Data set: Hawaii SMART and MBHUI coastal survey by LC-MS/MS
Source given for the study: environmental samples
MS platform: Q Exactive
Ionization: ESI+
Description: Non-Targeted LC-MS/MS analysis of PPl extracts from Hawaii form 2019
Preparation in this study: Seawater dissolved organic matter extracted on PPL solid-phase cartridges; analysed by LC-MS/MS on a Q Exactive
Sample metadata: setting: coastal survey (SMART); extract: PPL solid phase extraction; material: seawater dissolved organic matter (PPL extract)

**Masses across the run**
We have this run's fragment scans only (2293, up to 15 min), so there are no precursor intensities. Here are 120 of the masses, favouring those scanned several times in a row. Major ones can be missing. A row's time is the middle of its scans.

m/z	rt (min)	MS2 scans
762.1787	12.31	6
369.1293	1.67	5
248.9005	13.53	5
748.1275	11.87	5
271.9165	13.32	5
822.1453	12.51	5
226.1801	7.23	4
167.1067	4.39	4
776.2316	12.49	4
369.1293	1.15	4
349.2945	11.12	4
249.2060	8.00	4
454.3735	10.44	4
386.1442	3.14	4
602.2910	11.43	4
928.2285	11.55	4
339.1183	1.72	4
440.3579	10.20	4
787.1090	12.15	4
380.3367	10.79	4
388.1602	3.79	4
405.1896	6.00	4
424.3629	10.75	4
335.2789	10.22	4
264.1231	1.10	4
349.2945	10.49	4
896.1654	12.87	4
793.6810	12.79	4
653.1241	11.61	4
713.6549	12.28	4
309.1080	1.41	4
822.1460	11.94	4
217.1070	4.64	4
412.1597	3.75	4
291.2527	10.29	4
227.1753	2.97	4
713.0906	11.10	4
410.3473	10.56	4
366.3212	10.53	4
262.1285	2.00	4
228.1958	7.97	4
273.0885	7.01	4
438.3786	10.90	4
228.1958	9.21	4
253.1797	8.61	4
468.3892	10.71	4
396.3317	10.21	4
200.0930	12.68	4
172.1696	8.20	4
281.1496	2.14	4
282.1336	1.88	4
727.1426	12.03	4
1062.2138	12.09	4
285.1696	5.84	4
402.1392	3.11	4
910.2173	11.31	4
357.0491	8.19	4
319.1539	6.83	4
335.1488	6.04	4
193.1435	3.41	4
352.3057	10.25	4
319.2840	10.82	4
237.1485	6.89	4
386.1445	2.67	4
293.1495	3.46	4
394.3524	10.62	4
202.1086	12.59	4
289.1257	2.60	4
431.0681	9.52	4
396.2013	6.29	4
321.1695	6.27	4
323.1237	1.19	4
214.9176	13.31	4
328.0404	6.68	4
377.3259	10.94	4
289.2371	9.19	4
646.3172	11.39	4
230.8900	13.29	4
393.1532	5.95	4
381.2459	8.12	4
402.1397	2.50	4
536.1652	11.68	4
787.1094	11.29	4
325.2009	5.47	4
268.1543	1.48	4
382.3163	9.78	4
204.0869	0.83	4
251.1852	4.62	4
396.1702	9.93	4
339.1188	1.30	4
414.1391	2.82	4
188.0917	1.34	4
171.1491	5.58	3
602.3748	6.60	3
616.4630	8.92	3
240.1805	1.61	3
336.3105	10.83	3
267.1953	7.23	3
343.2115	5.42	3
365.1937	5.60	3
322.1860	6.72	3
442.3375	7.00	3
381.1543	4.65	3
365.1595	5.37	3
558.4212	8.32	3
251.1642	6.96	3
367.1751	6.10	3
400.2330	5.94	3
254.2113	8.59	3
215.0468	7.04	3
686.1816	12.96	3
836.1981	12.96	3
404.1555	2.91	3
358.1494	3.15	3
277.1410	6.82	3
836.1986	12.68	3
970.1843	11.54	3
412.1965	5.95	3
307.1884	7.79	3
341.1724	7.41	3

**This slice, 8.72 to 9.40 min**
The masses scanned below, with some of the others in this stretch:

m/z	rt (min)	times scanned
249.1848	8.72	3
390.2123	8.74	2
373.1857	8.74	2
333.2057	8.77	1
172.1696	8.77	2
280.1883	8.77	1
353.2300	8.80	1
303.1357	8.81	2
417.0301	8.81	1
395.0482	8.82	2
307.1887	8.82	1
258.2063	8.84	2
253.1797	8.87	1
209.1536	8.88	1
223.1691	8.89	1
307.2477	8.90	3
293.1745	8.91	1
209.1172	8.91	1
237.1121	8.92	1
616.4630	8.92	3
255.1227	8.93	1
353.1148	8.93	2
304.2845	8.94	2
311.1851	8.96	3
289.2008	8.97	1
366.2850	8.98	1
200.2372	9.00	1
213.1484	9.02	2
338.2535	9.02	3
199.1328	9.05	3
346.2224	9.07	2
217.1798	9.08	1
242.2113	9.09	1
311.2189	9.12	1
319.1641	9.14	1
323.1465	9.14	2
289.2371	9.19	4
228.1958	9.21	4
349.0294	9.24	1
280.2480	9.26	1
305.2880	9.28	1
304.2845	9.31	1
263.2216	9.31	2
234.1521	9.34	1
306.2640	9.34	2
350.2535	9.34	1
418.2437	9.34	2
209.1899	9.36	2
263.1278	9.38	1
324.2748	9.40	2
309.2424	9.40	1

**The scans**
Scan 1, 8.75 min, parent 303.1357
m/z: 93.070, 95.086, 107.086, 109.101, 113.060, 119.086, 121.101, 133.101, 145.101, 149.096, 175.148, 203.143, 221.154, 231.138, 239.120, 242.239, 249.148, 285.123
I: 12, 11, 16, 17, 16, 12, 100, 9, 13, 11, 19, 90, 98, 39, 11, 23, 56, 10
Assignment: Mass differences fit CH2O2 + H2O to 239.120. Small ions: 149.096 C10H13O+, 133.101 C10H13+, 121.101 C9H13+, 119.086 C9H11+, 113.060 C6H9O2+, 109.101 C8H13+, 107.086 C8H11+, 95.086 C7H11+, 93.070 C7H9+. Candidate ion formulas, none certain: C14H24O5P+, score 0.36. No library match.

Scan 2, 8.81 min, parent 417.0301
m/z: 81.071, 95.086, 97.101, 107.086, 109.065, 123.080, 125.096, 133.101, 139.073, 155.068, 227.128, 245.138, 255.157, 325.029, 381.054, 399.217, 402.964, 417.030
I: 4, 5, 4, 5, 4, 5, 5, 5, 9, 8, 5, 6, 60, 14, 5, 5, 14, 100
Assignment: Small ions: 133.101 C10H13+, 125.096 C8H13O+, 123.080 C8H11O+, 109.065 C7H9O+, 107.086 C8H11+, 97.101 C7H13+, 95.086 C7H11+, 81.071 C6H9+. No confident formula. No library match.

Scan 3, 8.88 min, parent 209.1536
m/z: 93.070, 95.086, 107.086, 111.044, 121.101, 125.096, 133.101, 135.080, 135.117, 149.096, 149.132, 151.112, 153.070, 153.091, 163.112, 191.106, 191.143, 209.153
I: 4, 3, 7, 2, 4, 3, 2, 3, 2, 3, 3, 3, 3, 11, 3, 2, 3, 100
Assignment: Composition C13H21O2+; not identified further.
Annotated peaks: 209.153 = C13H21O2+ precursor | 191.143 = C13H19O+ loss of H2O | 163.112 = C11H15O+ loss of C2H6O | 153.091 = C9H13O2+ loss of C4H8 | 151.112 = C10H15O+ loss of C3H6O | 149.132 = C11H17+ loss of C2H4O2 | 149.096 = C10H13O+ loss of C3H8O | 135.117 = C10H15+ loss of C3H6O2 | 135.080 = C9H11O+ loss of C4H10O | 133.101 = C10H13+ loss of C3H8O2 | 125.096 = C8H13O+ loss of C5H8O | 121.101 = C9H13+ loss of C4H8O2 | 111.044 = C6H7O2+ loss of C7H14 | 107.086 = C8H11+ loss of C5H10O2 | 95.086 = C7H11+ loss of C6H10O2 | 93.070 = C7H9+ loss of C6H12O2

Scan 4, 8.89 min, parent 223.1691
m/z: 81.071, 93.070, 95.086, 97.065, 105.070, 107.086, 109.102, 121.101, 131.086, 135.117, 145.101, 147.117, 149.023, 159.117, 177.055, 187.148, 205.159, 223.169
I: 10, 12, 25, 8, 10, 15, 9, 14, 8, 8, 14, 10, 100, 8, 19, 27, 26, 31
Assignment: Likely formula C14H22O2 ([M+H]+, ion C14H23O2+).
Annotated peaks: 223.169 = C14H23O2+ precursor | 205.159 = C14H21O+ loss of H2O | 187.148 = C14H19+ loss of 2 H2O | 159.117 = C12H15+ | 147.117 = C11H15+ loss of C3H8O2 | 145.101 = C11H13+ | 135.117 = C10H15+ loss of C4H8O2 | 121.101 = C9H13+ loss of C5H10O2 | 109.102 = C8H13+ loss of C6H10O2 | 107.086 = C8H11+ loss of C6H12O2 | 105.070 = C8H9+ loss of C6H14O2 | 97.065 = C6H9O+ loss of C8H14O | 95.086 = C7H11+ loss of C7H12O2 | 93.070 = C7H9+ loss of C7H14O2 | 81.071 = C6H9+ loss of C8H14O2

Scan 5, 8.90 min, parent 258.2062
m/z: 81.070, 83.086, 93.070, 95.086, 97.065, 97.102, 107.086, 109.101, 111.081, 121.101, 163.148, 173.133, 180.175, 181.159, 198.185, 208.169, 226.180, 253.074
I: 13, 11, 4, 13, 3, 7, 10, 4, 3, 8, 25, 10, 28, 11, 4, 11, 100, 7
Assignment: Likely formula C14H27NO3 ([M+H]+, ion C14H28NO3+). Class: Fatty Acyls.
Chance of each structure for C14H27NO3 [M+H]+: COC(=O)CCCCCCCCCCCC(N)=O (in silico): 0.09 | 14-amino-14-oxotetradecanoic acid, NC(=O)CCCCCCCCCCCCC(=O)O (in silico): 0.03 | none of these: 0.88
Annotated peaks: 226.180 = C13H24NO2+ loss of CH4O | 208.169 = C13H22NO+ | 181.159 = C12H21O+ loss of C2H7NO2 | 180.175 = C12H22N+ loss of C2H6O3 | 173.133 = C13H17+ | 163.148 = C12H19+ | 121.101 = C9H13+ | 107.086 = C8H11+ | 97.102 = C7H13+ loss of C7H15NO3 | 95.086 = C7H11+ loss of C7H17NO3 | 93.070 = C7H9+ | 83.086 = C6H11+ loss of C8H17NO3 | 81.070 = C6H9+ loss of C8H19NO3

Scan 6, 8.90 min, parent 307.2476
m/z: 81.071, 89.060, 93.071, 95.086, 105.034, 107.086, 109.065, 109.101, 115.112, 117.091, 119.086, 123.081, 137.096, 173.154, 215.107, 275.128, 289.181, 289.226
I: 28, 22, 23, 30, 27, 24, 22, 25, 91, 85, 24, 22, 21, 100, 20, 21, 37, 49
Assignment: Likely formula C16H34O5 ([M+H]+, ion C16H35O5+).
Chance of each structure for C16H34O5 [M+H]+: CCCCOCC(C)OCC(C)OCC(C)OCC(C)O: 0.23 | 2-[2-[2-(2-butoxypropoxy)propoxy]propoxy]propan-1-ol, CCCCOC(C)COC(C)COC(C)COC(C)CO: 0.07 | none of these: 0.70
Annotated peaks: 173.154 = C10H21O2+ loss of C6H14O3 | 137.096 = C9H13O+ | 123.081 = C8H11O+ | 119.086 = C9H11+ | 117.091 = C6H13O2+ loss of C10H22O3 | 115.112 = C7H15O+ loss of C9H20O4 | 109.101 = C8H13+ | 109.065 = C7H9O+ | 107.086 = C8H11+ | 95.086 = C7H11+ | 93.071 = C7H9+ | 89.060 = C4H9O2+ | 81.071 = C6H9+

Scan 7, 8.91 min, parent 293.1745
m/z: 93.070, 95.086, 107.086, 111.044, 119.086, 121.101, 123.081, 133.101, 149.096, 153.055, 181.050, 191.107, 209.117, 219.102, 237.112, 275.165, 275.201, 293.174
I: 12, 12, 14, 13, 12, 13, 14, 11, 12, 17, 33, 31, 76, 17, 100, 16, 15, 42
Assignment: Composition C17H25O4+; not identified further.
Annotated peaks: 293.174 = C17H25O4+ precursor | 275.165 = C17H23O3+ loss of H2O | 237.112 = C13H17O4+ loss of C4H8 | 219.102 = C13H15O3+ loss of C4H10O | 209.117 = C12H17O3+ loss of C5H8O | 191.107 = C12H15O2+ loss of C5H10O2 | 181.050 = C9H9O4+ loss of C8H16 | 153.055 = C8H9O3+ loss of C9H16O | 149.096 = C10H13O+ loss of C7H12O3 | 133.101 = C10H13+ loss of C7H12O4 | 123.081 = C8H11O+ loss of C9H14O3 | 121.101 = C9H13+ loss of C8H12O4 | 119.086 = C9H11+ loss of C8H14O4 | 111.044 = C6H7O2+ loss of C11H18O2 | 107.086 = C8H11+ loss of C9H14O4 | 95.086 = C7H11+ loss of C10H14O4 | 93.070 = C7H9+

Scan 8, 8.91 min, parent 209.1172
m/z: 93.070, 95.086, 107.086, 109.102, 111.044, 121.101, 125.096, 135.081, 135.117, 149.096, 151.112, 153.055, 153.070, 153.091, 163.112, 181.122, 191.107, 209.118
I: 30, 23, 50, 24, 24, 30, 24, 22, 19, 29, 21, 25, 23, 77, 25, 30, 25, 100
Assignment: Composition C12H17O3+; not identified further.
Annotated peaks: 209.118 = C12H17O3+ precursor | 191.107 = C12H15O2+ loss of H2O | 181.122 = C11H17O2+ loss of CO | 163.112 = C11H15O+ loss of CH2O2 | 153.091 = C9H13O2+ loss of C3H4O | 153.055 = C8H9O3+ loss of C4H8 | 151.112 = C10H15O+ loss of C2H2O2 | 149.096 = C10H13O+ loss of C2H4O2 | 135.117 = C10H15+ loss of C2H2O3 | 135.081 = C9H11O+ loss of C3H6O2 | 125.096 = C8H13O+ loss of C4H4O2 | 121.101 = C9H13+ loss of C3H4O3 | 111.044 = C6H7O2+ loss of C6H10O | 109.102 = C8H13+ loss of C4H4O3 | 107.086 = C8H11+ loss of C4H6O3 | 95.086 = C7H11+ loss of C5H6O3 | 93.070 = C7H9+ loss of C5H8O3

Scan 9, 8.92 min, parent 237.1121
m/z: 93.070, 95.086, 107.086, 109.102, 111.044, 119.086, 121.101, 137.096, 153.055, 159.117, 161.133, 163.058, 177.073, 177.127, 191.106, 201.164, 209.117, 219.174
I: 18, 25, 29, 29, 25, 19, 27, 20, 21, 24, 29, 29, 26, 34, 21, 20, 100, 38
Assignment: Composition C13H17O4+; not identified further. This ion alone may not settle the call.
Annotated peaks: 209.117 = C12H17O3+ loss of CO | 191.106 = C12H15O2+ loss of CH2O2 | 159.117 = C12H15+ loss of CH2O4 | 153.055 = C8H9O3+ loss of C5H8O | 137.096 = C9H13O+ loss of C4H4O3 | 121.101 = C9H13+ loss of C4H4O4 | 119.086 = C9H11+ loss of C4H6O4 | 111.044 = C6H7O2+ loss of C7H10O2 | 109.102 = C8H13+ loss of C5H4O4 | 107.086 = C8H11+ loss of C5H6O4 | 95.086 = C7H11+ loss of C6H6O4 | 93.070 = C7H9+ loss of C6H8O4

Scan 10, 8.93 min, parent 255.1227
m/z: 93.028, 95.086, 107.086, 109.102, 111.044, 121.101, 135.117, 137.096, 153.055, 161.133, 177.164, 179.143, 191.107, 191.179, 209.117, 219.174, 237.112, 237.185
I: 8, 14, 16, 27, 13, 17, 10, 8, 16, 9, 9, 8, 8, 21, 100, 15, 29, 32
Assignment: Likely formula C13H18O5 ([M+H]+, ion C13H19O5+).
Annotated peaks: 209.117 = C12H17O3+ loss of CH2O2 | 191.107 = C12H15O2+ loss of CH2O2 + H2O | 153.055 = C8H9O3+ loss of C5H10O2 | 137.096 = C9H13O+ loss of C4H6O4 | 135.117 = C10H15+ loss of C3H4O5 | 121.101 = C9H13+ loss of C4H6O5 | 111.044 = C6H7O2+ loss of C7H12O3 | 109.102 = C8H13+ loss of C5H6O5 | 107.086 = C8H11+ loss of C5H8O5 | 95.086 = C7H11+ loss of C6H8O5

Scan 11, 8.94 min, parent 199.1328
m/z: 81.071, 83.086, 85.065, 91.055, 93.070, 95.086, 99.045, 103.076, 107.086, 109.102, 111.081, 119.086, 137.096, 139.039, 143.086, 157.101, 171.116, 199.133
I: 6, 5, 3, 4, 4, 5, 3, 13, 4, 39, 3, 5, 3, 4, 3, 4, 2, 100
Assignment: Composition C11H19O3+; not identified further.
Annotated peaks: 199.133 = C11H19O3+ precursor | 137.096 = C9H13O+ loss of C2H6O2 | 119.086 = C9H11+ | 111.081 = C7H11O+ loss of C4H8O2 | 109.102 = C8H13+ loss of C3H6O3 | 107.086 = C8H11+ loss of C3H8O3 | 103.076 = C5H11O2+ loss of C6H8O | 99.045 = C5H7O2+ loss of C6H12O | 95.086 = C7H11+ loss of C4H8O3 | 93.070 = C7H9+ loss of C4H10O3 | 91.055 = C7H7+ | 85.065 = C5H9O+ loss of C6H10O2 | 83.086 = C6H11+ loss of C5H8O3 | 81.071 = C6H9+ loss of C5H10O3

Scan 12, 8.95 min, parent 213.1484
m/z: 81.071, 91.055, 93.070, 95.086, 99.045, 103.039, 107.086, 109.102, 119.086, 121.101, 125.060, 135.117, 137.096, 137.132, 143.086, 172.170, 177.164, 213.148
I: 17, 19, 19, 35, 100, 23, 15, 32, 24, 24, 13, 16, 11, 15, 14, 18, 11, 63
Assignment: Composition C12H21O3+; not identified further.
Annotated peaks: 213.148 = C12H21O3+ precursor | 143.086 = C11H11+ | 137.132 = C10H17+ loss of C2H4O3 | 137.096 = C9H13O+ loss of C3H8O2 | 135.117 = C10H15+ loss of C2H6O3 | 125.060 = C7H9O2+ loss of C5H12O | 121.101 = C9H13+ loss of C3H8O3 | 119.086 = C9H11+ | 109.102 = C8H13+ loss of C4H8O3 | 107.086 = C8H11+ loss of C4H10O3 | 103.039 = C4H7O3+ loss of C8H14 | 99.045 = C5H7O2+ loss of C7H14O | 95.086 = C7H11+ loss of C5H10O3 | 93.070 = C7H9+ loss of C5H12O3 | 91.055 = C7H7+ | 81.071 = C6H9+ loss of C6H12O3

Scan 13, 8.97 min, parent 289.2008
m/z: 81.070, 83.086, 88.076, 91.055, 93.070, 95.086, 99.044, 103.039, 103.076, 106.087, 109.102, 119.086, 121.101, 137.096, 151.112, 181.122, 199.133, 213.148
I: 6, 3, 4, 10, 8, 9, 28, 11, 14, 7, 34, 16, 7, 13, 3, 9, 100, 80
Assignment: Likely formula C15H28O5 ([M+H]+, ion C15H29O5+).
Annotated peaks: 213.148 = C12H21O3+ loss of C3H8O2 | 199.133 = C11H19O3+ loss of C4H10O2 | 137.096 = C9H13O+ | 121.101 = C9H13+ | 119.086 = C9H11+ | 109.102 = C8H13+ loss of C7H16O5 | 103.076 = C5H11O2+ loss of C10H18O3 | 103.039 = C4H7O3+ loss of C11H22O2 | 99.044 = C5H7O2+ loss of C10H22O3 | 95.086 = C7H11+ loss of C8H18O5 | 93.070 = C7H9+ | 91.055 = C7H7+ | 81.070 = C6H9+

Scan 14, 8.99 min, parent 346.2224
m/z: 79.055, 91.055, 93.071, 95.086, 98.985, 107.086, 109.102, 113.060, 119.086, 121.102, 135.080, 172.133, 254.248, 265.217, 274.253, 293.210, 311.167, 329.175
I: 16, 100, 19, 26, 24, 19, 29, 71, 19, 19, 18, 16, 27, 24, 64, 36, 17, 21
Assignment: Ion formula probably C17H32NO6+. A better scan would help confirm this.
Annotated peaks: 172.133 = C9H18NO2+ loss of C8H14O4 | 135.080 = C9H11O+ | 121.102 = C9H13+ | 119.086 = C9H11+ | 113.060 = C6H9O2+ | 109.102 = C8H13+ | 107.086 = C8H11+ | 95.086 = C7H11+ | 93.071 = C7H9+ | 91.055 = C7H7+ | 79.055 = C6H7+

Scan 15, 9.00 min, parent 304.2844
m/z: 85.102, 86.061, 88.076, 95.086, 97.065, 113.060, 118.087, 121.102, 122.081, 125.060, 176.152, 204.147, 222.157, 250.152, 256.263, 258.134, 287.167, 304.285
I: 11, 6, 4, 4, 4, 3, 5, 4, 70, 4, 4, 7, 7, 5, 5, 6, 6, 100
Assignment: Likely formula C17H37NO3 ([M+H]+, ion C17H38NO3+).
Chance of each structure for C17H37NO3 [M+H]+: N,N-bis(2-hydroxyethyl)tridecan-1-amine oxide, CCCCCCCCCCCCC[N+]([O-])(CCO)CCO: 0.41 | none of these: 0.59
Annotated peaks: 304.285 = C17H38NO3+ precursor | 256.263 = C16H34NO+ loss of CH4O2 | 122.081 = C4H12NO3+ loss of C13H26 | 121.102 = C9H13+ | 118.087 = C5H12NO2+ loss of C12H26O | 113.060 = C6H9O2+ | 97.065 = C6H9O+ | 95.086 = C7H11+ | 88.076 = C4H10NO+ | 86.061 = C4H8NO+ | 85.102 = C6H13+

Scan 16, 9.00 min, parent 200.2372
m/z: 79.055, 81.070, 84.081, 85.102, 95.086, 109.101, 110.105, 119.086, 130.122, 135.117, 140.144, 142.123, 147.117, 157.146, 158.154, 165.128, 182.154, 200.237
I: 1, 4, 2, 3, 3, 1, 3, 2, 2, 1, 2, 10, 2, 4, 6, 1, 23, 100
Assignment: Ion formula probably C13H30N+. This spectrum alone may not be enough to confirm it.

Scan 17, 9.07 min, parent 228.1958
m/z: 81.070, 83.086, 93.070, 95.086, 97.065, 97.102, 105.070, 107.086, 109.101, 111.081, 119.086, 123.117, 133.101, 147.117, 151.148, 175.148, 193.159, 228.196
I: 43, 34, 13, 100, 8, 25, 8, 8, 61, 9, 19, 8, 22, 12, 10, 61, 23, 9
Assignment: Composition C13H26NO2+; not identified further.
Annotated peaks: 228.196 = C13H26NO2+ precursor | 193.159 = C13H21O+ loss of H2O + NH3 | 175.148 = C13H19+ loss of 2 H2O + NH3 | 151.148 = C11H19+ loss of C2H7NO2 | 147.117 = C11H15+ | 133.101 = C10H13+ | 123.117 = C9H15+ loss of C4H11NO2 | 119.086 = C9H11+ | 111.081 = C7H11O+ loss of C6H15NO | 109.101 = C8H13+ loss of C5H13NO2 | 107.086 = C8H11+ | 105.070 = C8H9+ | 97.102 = C7H13+ loss of C6H13NO2 | 97.065 = C6H9O+ loss of C7H17NO | 95.086 = C7H11+ loss of C6H15NO2 | 93.070 = C7H9+ | 83.086 = C6H11+ loss of C7H15NO2 | 81.070 = C6H9+ loss of C7H17NO2

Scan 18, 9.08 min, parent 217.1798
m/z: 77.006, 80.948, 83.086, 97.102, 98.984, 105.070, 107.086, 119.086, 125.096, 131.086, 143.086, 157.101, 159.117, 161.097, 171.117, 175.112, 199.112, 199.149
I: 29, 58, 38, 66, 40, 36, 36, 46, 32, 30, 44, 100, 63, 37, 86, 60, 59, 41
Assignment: Ion formula probably C12H25O3+. This spectrum alone may not be enough to confirm it.

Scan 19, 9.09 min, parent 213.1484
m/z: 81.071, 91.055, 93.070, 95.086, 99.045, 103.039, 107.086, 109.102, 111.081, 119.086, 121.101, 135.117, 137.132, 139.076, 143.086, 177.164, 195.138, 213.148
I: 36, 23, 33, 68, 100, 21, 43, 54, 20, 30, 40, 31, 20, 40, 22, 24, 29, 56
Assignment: Composition C12H21O3+; not identified further.
Annotated peaks: 213.148 = C12H21O3+ precursor | 195.138 = C12H19O2+ loss of H2O | 143.086 = C11H11+ | 139.076 = C8H11O2+ loss of C4H10O | 137.132 = C10H17+ loss of C2H4O3 | 135.117 = C10H15+ loss of C2H6O3 | 121.101 = C9H13+ loss of C3H8O3 | 119.086 = C9H11+ | 111.081 = C7H11O+ loss of C5H10O2 | 109.102 = C8H13+ loss of C4H8O3 | 107.086 = C8H11+ loss of C4H10O3 | 103.039 = C4H7O3+ loss of C8H14 | 99.045 = C5H7O2+ loss of C7H14O | 95.086 = C7H11+ loss of C5H10O3 | 93.070 = C7H9+ loss of C5H12O3 | 91.055 = C7H7+ | 81.071 = C6H9+ loss of C6H12O3

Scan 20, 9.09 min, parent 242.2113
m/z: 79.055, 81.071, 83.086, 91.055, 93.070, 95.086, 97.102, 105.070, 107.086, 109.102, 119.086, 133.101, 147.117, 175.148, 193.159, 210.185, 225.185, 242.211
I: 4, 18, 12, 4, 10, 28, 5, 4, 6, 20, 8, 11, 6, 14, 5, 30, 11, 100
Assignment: Composition C14H28NO2+; not identified further.
Annotated peaks: 242.211 = C14H28NO2+ precursor | 225.185 = C14H25O2+ loss of NH3 | 210.185 = C13H24NO+ loss of CH4O | 193.159 = C13H21O+ | 175.148 = C13H19+ | 147.117 = C11H15+ | 133.101 = C10H13+ | 119.086 = C9H11+ | 109.102 = C8H13+ loss of C6H15NO2 | 107.086 = C8H11+ | 105.070 = C8H9+ | 97.102 = C7H13+ loss of C7H15NO2 | 95.086 = C7H11+ loss of C7H17NO2 | 93.070 = C7H9+ | 91.055 = C7H7+ | 83.086 = C6H11+ loss of C8H17NO2 | 81.071 = C6H9+ loss of C8H19NO2 | 79.055 = C6H7+

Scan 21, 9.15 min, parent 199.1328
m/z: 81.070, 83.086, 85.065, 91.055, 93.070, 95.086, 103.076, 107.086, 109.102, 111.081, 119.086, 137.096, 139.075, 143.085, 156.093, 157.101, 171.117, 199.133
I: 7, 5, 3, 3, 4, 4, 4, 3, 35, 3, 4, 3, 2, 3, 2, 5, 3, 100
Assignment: Composition C11H19O3+; not identified further.
Annotated peaks: 199.133 = C11H19O3+ precursor | 139.075 = C8H11O2+ loss of C3H8O | 137.096 = C9H13O+ loss of C2H6O2 | 119.086 = C9H11+ | 111.081 = C7H11O+ loss of C4H8O2 | 109.102 = C8H13+ loss of C3H6O3 | 107.086 = C8H11+ loss of C3H8O3 | 103.076 = C5H11O2+ loss of C6H8O | 95.086 = C7H11+ loss of C4H8O3 | 93.070 = C7H9+ loss of C4H10O3 | 91.055 = C7H7+ | 85.065 = C5H9O+ loss of C6H10O2 | 83.086 = C6H11+ loss of C5H8O3 | 81.070 = C6H9+ loss of C5H10O3

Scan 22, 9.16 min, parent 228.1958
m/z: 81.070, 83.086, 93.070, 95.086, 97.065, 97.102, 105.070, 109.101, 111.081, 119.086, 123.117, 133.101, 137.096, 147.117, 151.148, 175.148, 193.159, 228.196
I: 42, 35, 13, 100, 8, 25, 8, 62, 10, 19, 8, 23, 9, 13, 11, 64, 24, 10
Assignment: Composition C13H26NO2+; not identified further. Class: Fatty Acyls.
Annotated peaks: 228.196 = C13H26NO2+ precursor | 193.159 = C13H21O+ loss of H2O + NH3 | 175.148 = C13H19+ loss of 2 H2O + NH3 | 151.148 = C11H19+ loss of C2H7NO2 | 147.117 = C11H15+ | 133.101 = C10H13+ | 123.117 = C9H15+ loss of C4H11NO2 | 119.086 = C9H11+ | 111.081 = C7H11O+ loss of C6H15NO | 109.101 = C8H13+ loss of C5H13NO2 | 105.070 = C8H9+ | 97.102 = C7H13+ loss of C6H13NO2 | 97.065 = C6H9O+ loss of C7H17NO | 95.086 = C7H11+ loss of C6H15NO2 | 93.070 = C7H9+ | 83.086 = C6H11+ loss of C7H15NO2 | 81.070 = C6H9+ loss of C7H17NO2

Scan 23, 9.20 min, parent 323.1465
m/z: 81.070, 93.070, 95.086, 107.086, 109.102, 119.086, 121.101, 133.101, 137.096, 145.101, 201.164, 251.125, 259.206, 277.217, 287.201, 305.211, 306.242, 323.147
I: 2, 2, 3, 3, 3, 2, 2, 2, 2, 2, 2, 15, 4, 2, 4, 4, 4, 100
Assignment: Composition C15H24NaO6+; not identified further.
Annotated peaks: 323.147 = C15H24NaO6+ precursor | 251.125 = C12H20NaO4+ loss of C3H4O2 | 145.101 = C11H13+ | 137.096 = C9H13O+ loss of C6H11NaO5 | 133.101 = C10H13+ loss of C5H11NaO6 | 121.101 = C9H13+ | 119.086 = C9H11+ | 109.102 = C8H13+ | 107.086 = C8H11+ | 95.086 = C7H11+ | 93.070 = C7H9+ | 81.070 = C6H9+

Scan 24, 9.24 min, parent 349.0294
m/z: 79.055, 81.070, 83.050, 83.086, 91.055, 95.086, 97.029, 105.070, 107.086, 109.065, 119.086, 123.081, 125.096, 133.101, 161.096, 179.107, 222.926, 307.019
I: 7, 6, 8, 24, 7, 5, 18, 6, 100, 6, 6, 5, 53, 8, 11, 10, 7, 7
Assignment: Candidate ion formulas, none certain: C14H14BrN4O2+, score 0.59; C17H14ClO4S+, score 0.08. If right, neutral C14H13BrN4O2, [M+H]+. If C14H14BrN4O2+: assigned ions: 307.019 C12H12BrN4O+, 161.096 C11H13O+, 133.101 C10H13+, 123.081 C8H11O+, 119.086 C9H11+, 109.065 C7H9O+, 107.086 C8H11+, 105.070 C8H9+, 97.029 C5H5O2+, 95.086 C7H11+, 91.055 C7H7+, 83.086 C6H11+, 83.050 C5H7O+, 81.070 C6H9+, 79.055 C6H7+. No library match.

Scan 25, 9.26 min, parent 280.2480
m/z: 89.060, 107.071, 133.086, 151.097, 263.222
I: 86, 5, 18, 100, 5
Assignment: Likely formula C14H30O4 ([M+NH4]+, ion C14H34NO4+).
Chance of each structure for C14H30O4 [M+NH4]+: 2-[2-(2-octoxyethoxy)ethoxy]ethanol, CCCCCCCCOCCOCCOCCO: 0.43 | none of these: 0.57
Annotated peaks: 263.222 = C14H31O4+ loss of NH3 | 151.097 = C6H15O4+ loss of C8H19N | 107.071 = C4H11O3+ loss of C10H23NO

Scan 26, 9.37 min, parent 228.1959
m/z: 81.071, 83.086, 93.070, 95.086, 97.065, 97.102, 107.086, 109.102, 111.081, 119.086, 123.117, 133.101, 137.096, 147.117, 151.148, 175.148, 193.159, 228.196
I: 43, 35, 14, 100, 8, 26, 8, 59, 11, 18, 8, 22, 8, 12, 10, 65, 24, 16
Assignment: Composition C13H26NO2+; not identified further. Class: Fatty Acyls.
Annotated peaks: 228.196 = C13H26NO2+ precursor | 193.159 = C13H21O+ loss of H2O + NH3 | 175.148 = C13H19+ loss of 2 H2O + NH3 | 151.148 = C11H19+ loss of C2H7NO2 | 147.117 = C11H15+ | 133.101 = C10H13+ | 123.117 = C9H15+ loss of C4H11NO2 | 119.086 = C9H11+ | 111.081 = C7H11O+ loss of C6H15NO | 109.102 = C8H13+ loss of C5H13NO2 | 107.086 = C8H11+ | 97.102 = C7H13+ loss of C6H13NO2 | 97.065 = C6H9O+ loss of C7H17NO | 95.086 = C7H11+ loss of C6H15NO2 | 93.070 = C7H9+ | 83.086 = C6H11+ loss of C7H15NO2 | 81.071 = C6H9+ loss of C7H17NO2

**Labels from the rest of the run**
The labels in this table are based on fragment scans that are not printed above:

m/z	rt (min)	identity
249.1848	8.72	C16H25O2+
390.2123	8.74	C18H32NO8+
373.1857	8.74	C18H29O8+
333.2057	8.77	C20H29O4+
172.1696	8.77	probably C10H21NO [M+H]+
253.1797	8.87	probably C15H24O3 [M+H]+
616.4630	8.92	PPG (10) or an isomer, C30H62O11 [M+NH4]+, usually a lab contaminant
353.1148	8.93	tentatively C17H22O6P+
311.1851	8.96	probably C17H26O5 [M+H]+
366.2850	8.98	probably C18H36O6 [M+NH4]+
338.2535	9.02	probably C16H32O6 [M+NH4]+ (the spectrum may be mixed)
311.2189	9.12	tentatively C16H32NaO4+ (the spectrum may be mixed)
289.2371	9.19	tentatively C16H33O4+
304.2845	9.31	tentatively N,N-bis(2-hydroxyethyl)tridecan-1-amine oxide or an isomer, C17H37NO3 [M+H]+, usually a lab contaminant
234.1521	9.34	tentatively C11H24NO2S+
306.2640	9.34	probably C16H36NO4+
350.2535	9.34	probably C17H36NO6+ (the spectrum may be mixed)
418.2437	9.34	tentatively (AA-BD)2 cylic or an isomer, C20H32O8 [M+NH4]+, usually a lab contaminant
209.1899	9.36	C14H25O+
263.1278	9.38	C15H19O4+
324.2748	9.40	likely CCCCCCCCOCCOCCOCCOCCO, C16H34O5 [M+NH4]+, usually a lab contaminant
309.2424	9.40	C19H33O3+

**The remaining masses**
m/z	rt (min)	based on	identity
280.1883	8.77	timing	probably [M+Na]+ of the molecule that gives 258.2063 (C14H27NO3)
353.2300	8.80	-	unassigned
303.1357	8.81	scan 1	unassigned
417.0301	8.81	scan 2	unassigned
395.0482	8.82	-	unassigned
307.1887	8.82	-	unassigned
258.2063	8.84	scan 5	probably C14H27NO3 [M+H]+
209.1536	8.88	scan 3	C13H21O2+
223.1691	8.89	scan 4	probably C14H22O2 [M+H]+
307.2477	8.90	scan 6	probably C16H34O5 [M+H]+
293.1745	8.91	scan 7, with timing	probably [M+H-H2O]+ of the molecule that gives 311.1851 (C17H26O5)
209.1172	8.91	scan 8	C12H17O3+
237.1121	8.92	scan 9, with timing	probably [M+H-H2O]+ of the molecule that gives 255.1227 (C13H18O5)
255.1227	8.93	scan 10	probably C13H18O5 [M+H]+
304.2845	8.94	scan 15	probably C17H37NO3 [M+H]+
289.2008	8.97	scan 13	probably C15H28O5 [M+H]+
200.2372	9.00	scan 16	tentatively C13H30N+
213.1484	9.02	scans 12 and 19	C12H21O3+
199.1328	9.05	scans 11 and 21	C11H19O3+
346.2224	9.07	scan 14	tentatively C17H32NO6+
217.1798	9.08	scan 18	tentatively C12H25O3+
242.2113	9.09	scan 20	C14H28NO2+
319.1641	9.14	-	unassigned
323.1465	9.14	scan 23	C15H24NaO6+
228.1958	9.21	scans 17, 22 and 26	C13H26NO2+
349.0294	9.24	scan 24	unassigned
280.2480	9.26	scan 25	probably C14H30O4 [M+NH4]+
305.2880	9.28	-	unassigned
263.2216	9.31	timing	probably [M+H]+ of the molecule that gives 280.2480 (C14H30O4)

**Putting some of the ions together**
- At 8.84 min, 2 masses probably come from one molecule, C14H27NO3: 258.2063 [M+H]+ and 280.1883 [M+Na]+.
- At 8.93 min, 2 masses probably come from one molecule, C13H18O5: 255.1227 [M+H]+ and 237.1121 [M+H-H2O]+.
- At 8.96 min, 2 masses probably come from one molecule, C17H26O5: 311.1851 [M+H]+ and 293.1745 [M+H-H2O]+.
- At 9.26 min, 2 masses probably come from one molecule, C14H30O4: 280.2480 [M+NH4]+ and 263.2216 [M+H]+.